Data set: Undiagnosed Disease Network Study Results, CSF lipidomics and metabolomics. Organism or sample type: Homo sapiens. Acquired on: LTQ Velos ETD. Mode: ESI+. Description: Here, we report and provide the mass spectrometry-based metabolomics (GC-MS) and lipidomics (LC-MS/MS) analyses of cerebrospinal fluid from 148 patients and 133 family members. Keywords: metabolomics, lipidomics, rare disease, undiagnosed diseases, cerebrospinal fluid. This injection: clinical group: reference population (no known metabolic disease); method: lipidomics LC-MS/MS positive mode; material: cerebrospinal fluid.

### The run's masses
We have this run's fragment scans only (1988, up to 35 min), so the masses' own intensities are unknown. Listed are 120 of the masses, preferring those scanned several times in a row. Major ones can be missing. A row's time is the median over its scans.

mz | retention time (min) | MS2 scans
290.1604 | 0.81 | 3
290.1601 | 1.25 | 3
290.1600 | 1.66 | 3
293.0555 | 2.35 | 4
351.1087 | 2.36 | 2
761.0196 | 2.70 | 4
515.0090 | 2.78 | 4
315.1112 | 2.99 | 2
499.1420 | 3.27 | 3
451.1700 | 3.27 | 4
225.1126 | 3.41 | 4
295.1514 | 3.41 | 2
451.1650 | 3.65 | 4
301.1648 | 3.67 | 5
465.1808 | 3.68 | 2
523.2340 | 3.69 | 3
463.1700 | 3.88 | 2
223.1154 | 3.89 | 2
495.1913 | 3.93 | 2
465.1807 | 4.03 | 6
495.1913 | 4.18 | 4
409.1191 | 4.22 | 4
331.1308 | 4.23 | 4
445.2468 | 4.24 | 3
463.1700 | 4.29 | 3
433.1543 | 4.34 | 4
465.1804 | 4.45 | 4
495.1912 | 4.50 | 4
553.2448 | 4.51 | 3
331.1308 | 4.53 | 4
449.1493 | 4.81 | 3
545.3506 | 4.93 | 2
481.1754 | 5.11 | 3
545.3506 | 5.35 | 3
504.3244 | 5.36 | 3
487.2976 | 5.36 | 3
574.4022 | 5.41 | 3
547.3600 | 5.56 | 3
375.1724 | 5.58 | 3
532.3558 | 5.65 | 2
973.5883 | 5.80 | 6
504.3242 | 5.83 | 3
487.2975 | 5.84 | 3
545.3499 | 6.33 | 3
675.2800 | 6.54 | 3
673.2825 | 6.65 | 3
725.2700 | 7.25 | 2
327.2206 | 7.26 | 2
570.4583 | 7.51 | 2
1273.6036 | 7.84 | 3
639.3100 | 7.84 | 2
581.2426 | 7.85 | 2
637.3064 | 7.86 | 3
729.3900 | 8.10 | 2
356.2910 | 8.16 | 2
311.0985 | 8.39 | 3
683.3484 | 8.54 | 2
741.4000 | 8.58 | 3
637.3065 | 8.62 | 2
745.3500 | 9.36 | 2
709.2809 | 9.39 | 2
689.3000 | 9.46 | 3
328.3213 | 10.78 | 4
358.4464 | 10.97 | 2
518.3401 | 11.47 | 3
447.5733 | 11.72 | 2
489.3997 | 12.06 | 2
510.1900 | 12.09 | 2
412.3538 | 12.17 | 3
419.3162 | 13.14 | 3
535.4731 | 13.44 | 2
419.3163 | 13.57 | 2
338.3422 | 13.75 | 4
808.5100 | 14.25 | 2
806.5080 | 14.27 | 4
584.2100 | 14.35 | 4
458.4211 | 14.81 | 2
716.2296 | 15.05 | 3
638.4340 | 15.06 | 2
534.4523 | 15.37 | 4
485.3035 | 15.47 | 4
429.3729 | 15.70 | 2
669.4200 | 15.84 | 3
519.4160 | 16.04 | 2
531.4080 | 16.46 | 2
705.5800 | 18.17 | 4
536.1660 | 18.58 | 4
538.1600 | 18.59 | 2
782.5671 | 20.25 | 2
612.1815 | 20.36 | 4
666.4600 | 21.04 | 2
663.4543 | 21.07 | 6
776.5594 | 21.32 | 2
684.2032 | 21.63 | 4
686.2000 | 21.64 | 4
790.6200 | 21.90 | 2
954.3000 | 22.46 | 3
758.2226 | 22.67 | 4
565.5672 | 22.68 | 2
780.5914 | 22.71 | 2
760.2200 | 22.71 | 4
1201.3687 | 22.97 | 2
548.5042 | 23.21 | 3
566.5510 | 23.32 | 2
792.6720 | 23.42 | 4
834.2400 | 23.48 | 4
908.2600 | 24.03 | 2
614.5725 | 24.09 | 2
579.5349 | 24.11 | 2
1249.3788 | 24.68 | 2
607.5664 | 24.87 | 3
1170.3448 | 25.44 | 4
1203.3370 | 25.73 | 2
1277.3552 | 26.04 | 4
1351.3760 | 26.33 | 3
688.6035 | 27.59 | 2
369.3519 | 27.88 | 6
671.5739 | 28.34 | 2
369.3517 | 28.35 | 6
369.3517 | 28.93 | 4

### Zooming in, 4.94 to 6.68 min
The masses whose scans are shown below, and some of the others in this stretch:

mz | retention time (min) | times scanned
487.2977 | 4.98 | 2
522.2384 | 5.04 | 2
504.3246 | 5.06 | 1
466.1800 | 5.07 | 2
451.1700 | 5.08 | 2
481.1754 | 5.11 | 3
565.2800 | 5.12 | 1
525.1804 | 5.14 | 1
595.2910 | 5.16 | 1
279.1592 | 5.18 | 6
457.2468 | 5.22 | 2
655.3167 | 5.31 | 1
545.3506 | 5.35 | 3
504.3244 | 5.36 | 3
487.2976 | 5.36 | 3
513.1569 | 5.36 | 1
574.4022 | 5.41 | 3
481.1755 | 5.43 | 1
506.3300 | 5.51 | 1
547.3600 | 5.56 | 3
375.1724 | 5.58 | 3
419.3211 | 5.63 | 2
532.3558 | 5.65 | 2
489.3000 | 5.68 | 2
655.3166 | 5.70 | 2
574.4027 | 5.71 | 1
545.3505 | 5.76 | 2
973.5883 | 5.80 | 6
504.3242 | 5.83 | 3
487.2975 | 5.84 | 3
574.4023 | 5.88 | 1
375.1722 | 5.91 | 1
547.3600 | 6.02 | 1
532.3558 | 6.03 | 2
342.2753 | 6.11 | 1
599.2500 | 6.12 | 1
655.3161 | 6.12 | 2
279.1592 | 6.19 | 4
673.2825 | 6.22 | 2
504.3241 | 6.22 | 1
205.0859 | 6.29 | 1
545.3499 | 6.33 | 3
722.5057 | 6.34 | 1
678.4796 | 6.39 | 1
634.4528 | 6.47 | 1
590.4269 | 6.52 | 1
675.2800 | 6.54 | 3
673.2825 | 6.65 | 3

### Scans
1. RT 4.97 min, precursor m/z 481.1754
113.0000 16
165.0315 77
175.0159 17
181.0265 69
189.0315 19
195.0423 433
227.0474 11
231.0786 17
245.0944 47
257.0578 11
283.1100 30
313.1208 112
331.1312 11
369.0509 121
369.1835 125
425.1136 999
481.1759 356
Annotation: Losses from the precursor: C4H8 to 425.1136. Formula candidates: C20H35O9P2+ 0.46; C25H31NaO6P+ 0.23.

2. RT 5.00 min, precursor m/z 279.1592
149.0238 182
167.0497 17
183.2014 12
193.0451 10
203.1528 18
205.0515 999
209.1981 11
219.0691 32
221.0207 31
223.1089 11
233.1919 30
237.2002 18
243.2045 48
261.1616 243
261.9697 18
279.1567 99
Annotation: Composition C16H23O4+; not identified further. This scan alone may not settle the call. Some main peaks are unassigned, so the spectrum may be mixed.

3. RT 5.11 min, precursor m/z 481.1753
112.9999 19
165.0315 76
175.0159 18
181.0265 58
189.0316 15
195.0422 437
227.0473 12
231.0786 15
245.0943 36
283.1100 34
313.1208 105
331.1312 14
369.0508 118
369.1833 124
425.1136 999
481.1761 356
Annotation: Losses from the precursor: C4H8 to 425.1136. Formula candidates: C20H35O9P2+ 0.39; C25H31NaO6P+ 0.18.

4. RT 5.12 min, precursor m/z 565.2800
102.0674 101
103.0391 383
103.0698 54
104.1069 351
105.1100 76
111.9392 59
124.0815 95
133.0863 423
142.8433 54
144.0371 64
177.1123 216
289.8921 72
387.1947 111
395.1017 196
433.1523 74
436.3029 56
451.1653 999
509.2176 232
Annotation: Losses from the precursor: C4H8 to 509.2176. By mass alone: 133.0863 C6H13O3+, 104.1069 C5H14NO+, 103.0391 C4H7O3+.

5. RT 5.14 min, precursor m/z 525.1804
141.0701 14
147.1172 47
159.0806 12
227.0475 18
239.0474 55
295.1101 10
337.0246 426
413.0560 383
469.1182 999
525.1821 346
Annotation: Tentative composition C25H35O8P2+. (p = 0.67).
Peak assignments: 525.1821: precursor; 469.1182: C21H27O8P2+ (C4H8 lost); 413.0560: C17H19O8P2+ (C8H16 lost); 337.0246: C11H15O8P2+ (C14H20 lost); 239.0474: C11H12O4P+; 147.1172: C11H15+
Structure candidates for C25H34O8P2 [M+H]+, most likely first: CC(C)(C)c1ccc(OP2(=O)OCC3(COP(=O)(Oc4ccccc4)OC3)CO2)c(C(C)(C)C)c1 (in silico): 0.13; other: 0.87

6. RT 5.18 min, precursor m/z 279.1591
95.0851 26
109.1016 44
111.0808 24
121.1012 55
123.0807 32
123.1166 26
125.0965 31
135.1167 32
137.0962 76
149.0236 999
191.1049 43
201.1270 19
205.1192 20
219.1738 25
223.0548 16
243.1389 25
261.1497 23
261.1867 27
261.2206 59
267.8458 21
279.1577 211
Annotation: Ion C16H23O4+, likely [M+H]+ of C16H22O4; structure open. (p = 0.95). Class: Benzene and substituted derivatives.
Peak assignments: 279.1577: precursor; 149.0236: C8H5O3+ (C8H18O lost); 137.0962: C9H13O+ (C7H10O3 lost); 121.1012: C9H13+ (C7H10O4 lost); 109.1016: C8H13+ (C8H10O4 lost)

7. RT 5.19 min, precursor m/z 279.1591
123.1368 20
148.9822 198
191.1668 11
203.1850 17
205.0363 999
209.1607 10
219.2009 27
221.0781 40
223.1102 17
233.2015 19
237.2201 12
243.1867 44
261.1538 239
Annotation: Composition C16H23O4+; not identified further. This scan alone may not settle the call. Some main peaks are unassigned, so the spectrum may be mixed.

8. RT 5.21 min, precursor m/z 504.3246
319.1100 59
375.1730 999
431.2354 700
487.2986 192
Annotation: Tentative composition C29H47NO4P+. (p = 0.59).
Peak assignments: 487.2986: C29H44O4P+ (NH3 lost); 431.2354: C25H36O4P+ (C4H11N lost); 375.1730: C21H28O4P+ (C8H19N lost); 319.1100: C17H20O4P+ (C12H27N lost)
Structure candidates for C29H43O4P [M+NH4]+, most likely first: CC(C)(C)c1cc2c(c(C(C)(C)C)c1)OP(=O)(O)Oc1c(cc(C(C)(C)C)cc1C(C)(C)C)C2: 0.47; other: 0.53

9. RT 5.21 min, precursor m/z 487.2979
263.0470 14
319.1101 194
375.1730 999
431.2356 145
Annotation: [M+H]+ of C29H43O4P; best candidate, uncertain: CC(C)(C)c1cc2c(c(C(C)(C)C)c1)OP(=O)(O)Oc1c(cc(C(C)(C)C)cc1C(C)(C)C)C2. (p = 0.54).
Peak assignments: 431.2356: C25H36O4P+ (C4H8 lost); 375.1730: C21H28O4P+ (C8H16 lost); 319.1101: C17H20O4P+ (C12H24 lost)
Structure candidates for C29H43O4P [M+H]+, most likely first: CC(C)(C)c1cc2c(c(C(C)(C)C)c1)OP(=O)(O)Oc1c(cc(C(C)(C)C)cc1C(C)(C)C)C2: 0.54; CC(C)(C)c1ccc2c(C(C)(C)C)c1Cc1c(C(C)(C)C)ccc(c1C(C)(C)C)OP(=O)(O)O2: 0.04; COP1(=O)Oc2c(cc(C(C)(C)C)cc2C(C)(C)C)-c2cc(C(C)(C)C)cc(C(C)(C)C)c2O1: 0.04; CC(C)(C)c1cc2c(c(C(C)(C)C)c1)Cc1c(cc(C(C)(C)C)cc1C(C)(C)C)OP(=O)(O)O2: 0.04; other: 0.34

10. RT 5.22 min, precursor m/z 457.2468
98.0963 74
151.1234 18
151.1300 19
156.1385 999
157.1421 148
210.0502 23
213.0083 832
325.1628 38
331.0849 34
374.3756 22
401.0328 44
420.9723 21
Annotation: By mass alone: 156.1385 C9H18NO+, 98.0963 C6H12N+.

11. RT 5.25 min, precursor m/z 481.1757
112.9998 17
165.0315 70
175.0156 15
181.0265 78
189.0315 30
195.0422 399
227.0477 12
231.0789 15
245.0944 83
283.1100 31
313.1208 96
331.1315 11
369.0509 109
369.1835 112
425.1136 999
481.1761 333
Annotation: Losses from the precursor: C4H8 to 425.1136. Formula candidates: C20H35O9P2+ 0.47; C25H31NaO6P+ 0.23.

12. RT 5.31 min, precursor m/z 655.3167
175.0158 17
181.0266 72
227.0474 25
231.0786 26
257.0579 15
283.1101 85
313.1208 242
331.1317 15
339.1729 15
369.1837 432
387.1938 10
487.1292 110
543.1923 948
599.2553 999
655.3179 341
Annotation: Losses from the precursor: C4H8 to 599.2553. Formula candidates: C33H53O9P2+ 0.28.

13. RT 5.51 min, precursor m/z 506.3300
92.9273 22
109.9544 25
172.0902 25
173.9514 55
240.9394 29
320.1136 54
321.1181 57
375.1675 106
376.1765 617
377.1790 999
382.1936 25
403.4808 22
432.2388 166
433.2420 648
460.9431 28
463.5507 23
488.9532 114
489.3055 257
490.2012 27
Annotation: Tentative composition C29H47NO4P+. What was isolated is the M+2 isotope of that ion.

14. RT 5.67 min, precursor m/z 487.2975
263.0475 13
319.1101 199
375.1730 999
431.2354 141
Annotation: [M+H]+ of C29H43O4P; best candidate, uncertain: CC(C)(C)c1cc2c(c(C(C)(C)C)c1)OP(=O)(O)Oc1c(cc(C(C)(C)C)cc1C(C)(C)C)C2. (p = 0.54). Class: Organic phosphoric acids and derivatives.
Peak assignments: 431.2354: C25H36O4P+ (C4H8 lost); 375.1730: C21H28O4P+ (C8H16 lost); 319.1101: C17H20O4P+ (C12H24 lost)
Structure candidates for C29H43O4P [M+H]+, most likely first: CC(C)(C)c1cc2c(c(C(C)(C)C)c1)OP(=O)(O)Oc1c(cc(C(C)(C)C)cc1C(C)(C)C)C2: 0.54; CC(C)(C)c1ccc2c(C(C)(C)C)c1Cc1c(C(C)(C)C)ccc(c1C(C)(C)C)OP(=O)(O)O2: 0.04; COP1(=O)Oc2c(cc(C(C)(C)C)cc2C(C)(C)C)-c2cc(C(C)(C)C)cc(C(C)(C)C)c2O1: 0.04; CC(C)(C)c1cc2c(c(C(C)(C)C)c1)Cc1c(cc(C(C)(C)C)cc1C(C)(C)C)OP(=O)(O)O2: 0.04; other: 0.34

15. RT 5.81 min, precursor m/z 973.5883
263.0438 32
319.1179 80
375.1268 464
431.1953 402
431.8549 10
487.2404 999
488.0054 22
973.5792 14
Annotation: Appears at about the same time as scan 14, and the two masses fit one molecule, C29H43O4P, as [M+H]+ there and [2M+H]+ here. That would make the ion C58H87O8P2+.
Peak assignments: 973.5792: precursor; 487.2404: C31H36O3P+; 431.1953: C17H37O8P2+; 375.1268: C20H25O3P2+

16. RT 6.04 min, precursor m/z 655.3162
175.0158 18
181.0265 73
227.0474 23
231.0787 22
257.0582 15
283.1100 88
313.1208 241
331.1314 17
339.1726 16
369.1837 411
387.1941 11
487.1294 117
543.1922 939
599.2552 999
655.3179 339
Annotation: Formula candidates: C33H53O9P2+ 0.19.

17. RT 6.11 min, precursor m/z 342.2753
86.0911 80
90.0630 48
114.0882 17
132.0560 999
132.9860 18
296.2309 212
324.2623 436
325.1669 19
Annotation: Ion C18H36N3O3+, likely [M+H]+ of C18H35N3O3; structure open. This scan alone may not settle the call. (p = 0.91).
Peak assignments: 132.0560: C7H6N3+
Structure candidates for C18H35N3O3 [M+H]+, most likely first: 2-[methyl-(N-tetradecanoylcarbamimidoyl)amino]acetic acid, CCCCCCCCCCCCCC(=O)N=C(N)N(C)CC(=O)O: 0.20; other: 0.80

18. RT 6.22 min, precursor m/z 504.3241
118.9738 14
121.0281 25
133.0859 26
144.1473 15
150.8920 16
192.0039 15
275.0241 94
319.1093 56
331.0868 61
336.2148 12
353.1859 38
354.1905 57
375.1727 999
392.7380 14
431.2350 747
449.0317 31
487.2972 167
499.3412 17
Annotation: Tentative composition C29H47NO4P+. (p = 0.59).
Peak assignments: 487.2972: C29H44O4P+ (NH3 lost); 431.2350: C25H36O4P+ (C4H11N lost); 375.1727: C21H28O4P+ (C8H19N lost); 319.1093: C17H20O4P+ (C12H27N lost)
Structure candidates for C29H43O4P [M+NH4]+, most likely first: CC(C)(C)c1cc2c(c(C(C)(C)C)c1)OP(=O)(O)Oc1c(cc(C(C)(C)C)cc1C(C)(C)C)C2: 0.47; other: 0.53

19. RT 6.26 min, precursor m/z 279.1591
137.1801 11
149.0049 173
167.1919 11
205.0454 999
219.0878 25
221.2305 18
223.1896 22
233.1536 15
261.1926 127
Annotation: Composition C16H23O4+; not identified further. This scan alone may not settle the call. Some main peaks are unassigned, so the spectrum may be mixed.

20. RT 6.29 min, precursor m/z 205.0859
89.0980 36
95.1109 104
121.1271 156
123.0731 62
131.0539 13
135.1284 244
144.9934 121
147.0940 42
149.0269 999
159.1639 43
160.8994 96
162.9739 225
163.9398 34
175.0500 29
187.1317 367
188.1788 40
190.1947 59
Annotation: Tentative composition C12H13O3+. This scan alone may not settle the call. Some main peaks are unassigned, so the spectrum may be mixed.

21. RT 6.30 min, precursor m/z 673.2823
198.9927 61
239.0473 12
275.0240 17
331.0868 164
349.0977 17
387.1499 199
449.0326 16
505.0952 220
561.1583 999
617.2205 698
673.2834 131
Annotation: Losses from the precursor: C4H8 to 617.2205. Formula candidates: C33H46NaO13+ 0.14.

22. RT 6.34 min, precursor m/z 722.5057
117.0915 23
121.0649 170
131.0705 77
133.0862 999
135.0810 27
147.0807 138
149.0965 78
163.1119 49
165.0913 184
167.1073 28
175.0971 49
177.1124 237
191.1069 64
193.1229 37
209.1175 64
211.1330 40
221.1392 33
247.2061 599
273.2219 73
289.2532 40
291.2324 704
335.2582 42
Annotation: [M+NH4]+ of C37H68O12; a weak lead is CCCCCCCCCc1ccc(OCCOCCOCCOCCOCCOCCOCCOCCOCCOCCOCCO)cc1 or something close to it. (p = 0.53). Class: Phenol ethers.
Peak assignments: 335.2582: C21H35O3+; 291.2324: C19H31O2+; 273.2219: C19H29O+; 247.2061: C17H27O+; 209.1175: C12H17O3+; 191.1069: C12H15O2+; 177.1124: C8H17O4+; 175.0971: C8H15O4+; 165.0913: C10H13O2+; 163.1119: C11H15O+; 149.0965: C10H13O+; 147.0807: C10H11O+; 133.0862: C6H13O3+; 131.0705: C6H11O3+; 121.0649: C8H9O+
Structure candidates for C37H68O12 [M+NH4]+, most likely first: CCCCCCCCCc1ccc(OCCOCCOCCOCCOCCOCCOCCOCCOCCOCCOCCO)cc1: 0.39; CCCCCCC(C)(C)c1ccc(OCCOCCOCCOCCOCCOCCOCCOCCOCCOCCOCCO)cc1: 0.05; CCC(C)CCC(CC)c1ccc(OCCOCCOCCOCCOCCOCCOCCOCCOCCOCCOCCO)cc1: 0.05; CCCCCC(C)(CC)c1ccc(OCCOCCOCCOCCOCCOCCOCCOCCOCCOCCOCCO)cc1: 0.04; other: 0.47

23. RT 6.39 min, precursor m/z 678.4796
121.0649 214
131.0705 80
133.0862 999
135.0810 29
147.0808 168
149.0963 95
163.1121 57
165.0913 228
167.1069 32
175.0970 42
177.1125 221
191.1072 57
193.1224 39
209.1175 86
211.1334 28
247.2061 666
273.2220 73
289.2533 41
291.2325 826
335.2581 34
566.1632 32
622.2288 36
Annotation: [M+NH4]+ of C35H64O11; a weak lead is CCCCCCCCCc1ccc(OCCOCCOCCOCCOCCOCCOCCOCCOCCOCCO)cc1 or something close to it. (p = 0.53).
Peak assignments: 291.2325: C19H31O2+; 289.2533: C20H33O+; 273.2220: C19H29O+; 247.2061: C17H27O+; 209.1175: C12H17O3+; 191.1072: C12H15O2+; 177.1125: C8H17O4+; 175.0970: C8H15O4+; 165.0913: C10H13O2+; 163.1121: C11H15O+; 149.0963: C10H13O+; 147.0808: C10H11O+; 133.0862: C6H13O3+; 131.0705: C6H11O3+; 121.0649: C8H9O+
Structure candidates for C35H64O11 [M+NH4]+, most likely first: CCCCCCCCCc1ccc(OCCOCCOCCOCCOCCOCCOCCOCCOCCOCCO)cc1: 0.34; CC(C)CC(C)CC(C)c1ccc(OCCOCCOCCOCCOCCOCCOCCOCCOCCOCCO)cc1: 0.06; CCC(C)CCC(CC)c1ccc(OCCOCCOCCOCCOCCOCCOCCOCCOCCOCCO)cc1: 0.06; CCCCCCC(C)(C)c1ccc(OCCOCCOCCOCCOCCOCCOCCOCCOCCOCCO)cc1: 0.04; CC(C)CCCCCCc1ccc(OCCOCCOCCOCCOCCOCCOCCOCCOCCOCCO)cc1: 0.03; other: 0.47

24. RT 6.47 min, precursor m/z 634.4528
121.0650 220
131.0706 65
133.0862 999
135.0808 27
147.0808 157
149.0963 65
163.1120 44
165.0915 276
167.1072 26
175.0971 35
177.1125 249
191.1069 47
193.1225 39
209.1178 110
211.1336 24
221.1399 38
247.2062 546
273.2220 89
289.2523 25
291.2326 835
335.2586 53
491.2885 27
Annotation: [M+NH4]+ of C33H60O10; best candidate, uncertain: Nonoxynol-9, CCCCCCCCCc1ccc(OCCOCCOCCOCCOCCOCCOCCOCCOCCO)cc1. (p = 0.52). Class: Phenol ethers.
Peak assignments: 335.2586: C21H35O3+; 291.2326: C19H31O2+; 273.2220: C19H29O+; 247.2062: C17H27O+; 209.1178: C12H17O3+; 191.1069: C12H15O2+; 177.1125: C8H17O4+; 165.0915: C10H13O2+; 163.1120: C11H15O+; 149.0963: C10H13O+; 147.0808: C10H11O+; 133.0862: C6H13O3+; 131.0706: C6H11O3+; 121.0650: C8H9O+
Structure candidates for C33H60O10 [M+NH4]+, most likely first: Nonoxynol-9, CCCCCCCCCc1ccc(OCCOCCOCCOCCOCCOCCOCCOCCOCCO)cc1: 0.52; CCC(C)CCC(CC)c1ccc(OCCOCCOCCOCCOCCOCCOCCOCCOCCO)cc1: 0.07; CCC(C)CC(C)(CC)c1ccc(OCCOCCOCCOCCOCCOCCOCCOCCOCCO)cc1: 0.06; CCCCCCC(C)(C)c1ccc(OCCOCCOCCOCCOCCOCCOCCOCCOCCO)cc1: 0.05; other: 0.30

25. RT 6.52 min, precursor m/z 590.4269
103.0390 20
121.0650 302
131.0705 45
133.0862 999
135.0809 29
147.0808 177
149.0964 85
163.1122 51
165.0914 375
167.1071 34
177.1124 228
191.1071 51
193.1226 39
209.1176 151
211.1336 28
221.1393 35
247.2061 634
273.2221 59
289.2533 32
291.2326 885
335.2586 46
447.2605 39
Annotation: [M+NH4]+ of C31H56O9; a weak lead is CCCCCCCCCc1ccc(OCCOCCOCCOCCOCCOCCOCCOCCO)cc1 or something close to it. (p = 0.52).
Peak assignments: 291.2326: C19H31O2+; 273.2221: C19H29O+; 247.2061: C17H27O+; 209.1176: C12H17O3+; 191.1071: C12H15O2+; 165.0914: C10H13O2+; 163.1122: C11H15O+; 149.0964: C10H13O+; 147.0808: C10H11O+; 131.0705: C6H11O3+; 121.0650: C8H9O+
Structure candidates for C31H56O9 [M+NH4]+, most likely first: CCCCCCCCCc1ccc(OCCOCCOCCOCCOCCOCCOCCOCCO)cc1: 0.32; CCCCCCC(C)(C)c1ccc(OCCOCCOCCOCCOCCOCCOCCOCCO)cc1: 0.06; CCC(C)CCC(CC)c1ccc(OCCOCCOCCOCCOCCOCCOCCOCCO)cc1: 0.04; CCCCC(CCCC)c1ccc(OCCOCCOCCOCCOCCOCCOCCOCCO)cc1: 0.04; CCCCCC(C)(CC)c1ccc(OCCOCCOCCOCCOCCOCCOCCOCCO)cc1: 0.03; other: 0.51

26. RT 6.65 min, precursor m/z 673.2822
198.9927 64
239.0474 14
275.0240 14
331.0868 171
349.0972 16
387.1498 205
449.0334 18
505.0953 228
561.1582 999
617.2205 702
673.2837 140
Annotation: Losses from the precursor: C4H8 to 617.2205. Formula candidates: C33H46NaO13+ 0.14.

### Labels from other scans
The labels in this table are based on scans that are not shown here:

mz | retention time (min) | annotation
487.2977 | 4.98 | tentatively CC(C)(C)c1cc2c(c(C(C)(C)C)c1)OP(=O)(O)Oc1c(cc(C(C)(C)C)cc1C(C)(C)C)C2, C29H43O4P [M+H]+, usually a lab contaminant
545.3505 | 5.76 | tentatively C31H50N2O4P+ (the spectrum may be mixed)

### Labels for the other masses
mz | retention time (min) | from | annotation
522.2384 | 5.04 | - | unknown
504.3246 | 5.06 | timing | probably [M+NH4]+ of the molecule that gives 487.2977 (C29H43O4P), usually a lab contaminant
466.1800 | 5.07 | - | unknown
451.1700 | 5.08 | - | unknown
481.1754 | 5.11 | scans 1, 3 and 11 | unknown
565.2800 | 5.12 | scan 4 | unknown
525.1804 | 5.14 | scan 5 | tentatively C25H35O8P2+
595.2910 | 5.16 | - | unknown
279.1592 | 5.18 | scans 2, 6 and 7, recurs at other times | probably C16H22O4 [M+H]+ (perhaps background, or a peak's tail)
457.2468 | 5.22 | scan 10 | unknown
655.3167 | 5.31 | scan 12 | unknown
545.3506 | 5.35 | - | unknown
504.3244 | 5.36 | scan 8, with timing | probably [M+NH4]+ of the molecule that gives 487.2976 (C29H43O4P), usually a lab contaminant
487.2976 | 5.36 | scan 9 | tentatively CC(C)(C)c1cc2c(c(C(C)(C)C)c1)OP(=O)(O)Oc1c(cc(C(C)(C)C)cc1C(C)(C)C)C2, C29H43O4P [M+H]+, usually a lab contaminant
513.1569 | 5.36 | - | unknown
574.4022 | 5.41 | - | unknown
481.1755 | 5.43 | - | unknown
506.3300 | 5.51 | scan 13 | perhaps an isotope peak of C29H47NO4P+
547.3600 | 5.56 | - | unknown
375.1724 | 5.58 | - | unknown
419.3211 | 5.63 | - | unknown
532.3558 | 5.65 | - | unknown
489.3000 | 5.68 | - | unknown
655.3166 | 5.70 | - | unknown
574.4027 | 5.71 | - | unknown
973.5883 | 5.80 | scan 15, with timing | probably [2M+H]+ of the molecule that gives 487.2975 (C29H43O4P), usually a lab contaminant
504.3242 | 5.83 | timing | probably [M+NH4]+ of the molecule that gives 487.2975 (C29H43O4P), usually a lab contaminant
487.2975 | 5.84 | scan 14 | tentatively CC(C)(C)c1cc2c(c(C(C)(C)C)c1)OP(=O)(O)Oc1c(cc(C(C)(C)C)cc1C(C)(C)C)C2, C29H43O4P [M+H]+, usually a lab contaminant
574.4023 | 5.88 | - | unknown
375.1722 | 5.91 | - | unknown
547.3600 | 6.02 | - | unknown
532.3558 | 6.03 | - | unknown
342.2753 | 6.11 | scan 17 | probably C18H35N3O3 [M+H]+
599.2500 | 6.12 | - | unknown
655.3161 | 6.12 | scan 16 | unknown
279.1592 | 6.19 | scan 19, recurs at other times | probably C16H23O4+ (the spectrum may be mixed) (perhaps background, or a peak's tail)
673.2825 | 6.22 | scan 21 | unknown
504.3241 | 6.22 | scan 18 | tentatively C29H47NO4P+
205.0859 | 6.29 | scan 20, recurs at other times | tentatively C12H13O3+ (the spectrum may be mixed) (perhaps background, or a peak's tail)
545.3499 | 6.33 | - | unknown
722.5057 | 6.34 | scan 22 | tentatively CCCCCCCCCc1ccc(OCCOCCOCCOCCOCCOCCOCCOCCOCCOCCOCCO)cc1 or an isomer, C37H68O12 [M+NH4]+, usually a lab contaminant
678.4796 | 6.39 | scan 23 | tentatively CCCCCCCCCc1ccc(OCCOCCOCCOCCOCCOCCOCCOCCOCCOCCO)cc1 or an isomer, C35H64O11 [M+NH4]+, usually a lab contaminant
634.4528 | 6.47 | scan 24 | tentatively Nonoxynol-9, C33H60O10 [M+NH4]+, usually a lab contaminant
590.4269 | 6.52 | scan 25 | tentatively CCCCCCCCCc1ccc(OCCOCCOCCOCCOCCOCCOCCOCCO)cc1 or an isomer, C31H56O9 [M+NH4]+, usually a lab contaminant
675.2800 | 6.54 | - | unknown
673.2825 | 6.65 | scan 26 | unknown

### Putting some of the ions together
- At 4.98 min, 2 masses probably come from one molecule, tentatively CC(C)(C)c1cc2c(c(C(C)(C)C)c1)OP(=O)(O)Oc1c(cc(C(C)(C)C)cc1C(C)(C)C)C2 (C29H43O4P), usually a lab contaminant: 487.2977 [M+H]+ and 504.3246 [M+NH4]+.
- At 5.36 min, 2 masses probably come from one molecule, tentatively CC(C)(C)c1cc2c(c(C(C)(C)C)c1)OP(=O)(O)Oc1c(cc(C(C)(C)C)cc1C(C)(C)C)C2 (C29H43O4P), usually a lab contaminant: 487.2976 [M+H]+ and 504.3244 [M+NH4]+.
- At 5.84 min, 3 masses probably come from one molecule, tentatively CC(C)(C)c1cc2c(c(C(C)(C)C)c1)OP(=O)(O)Oc1c(cc(C(C)(C)C)cc1C(C)(C)C)C2 (C29H43O4P), usually a lab contaminant: 487.2975 [M+H]+, 504.3242 [M+NH4]+ and 973.5883 [2M+H]+.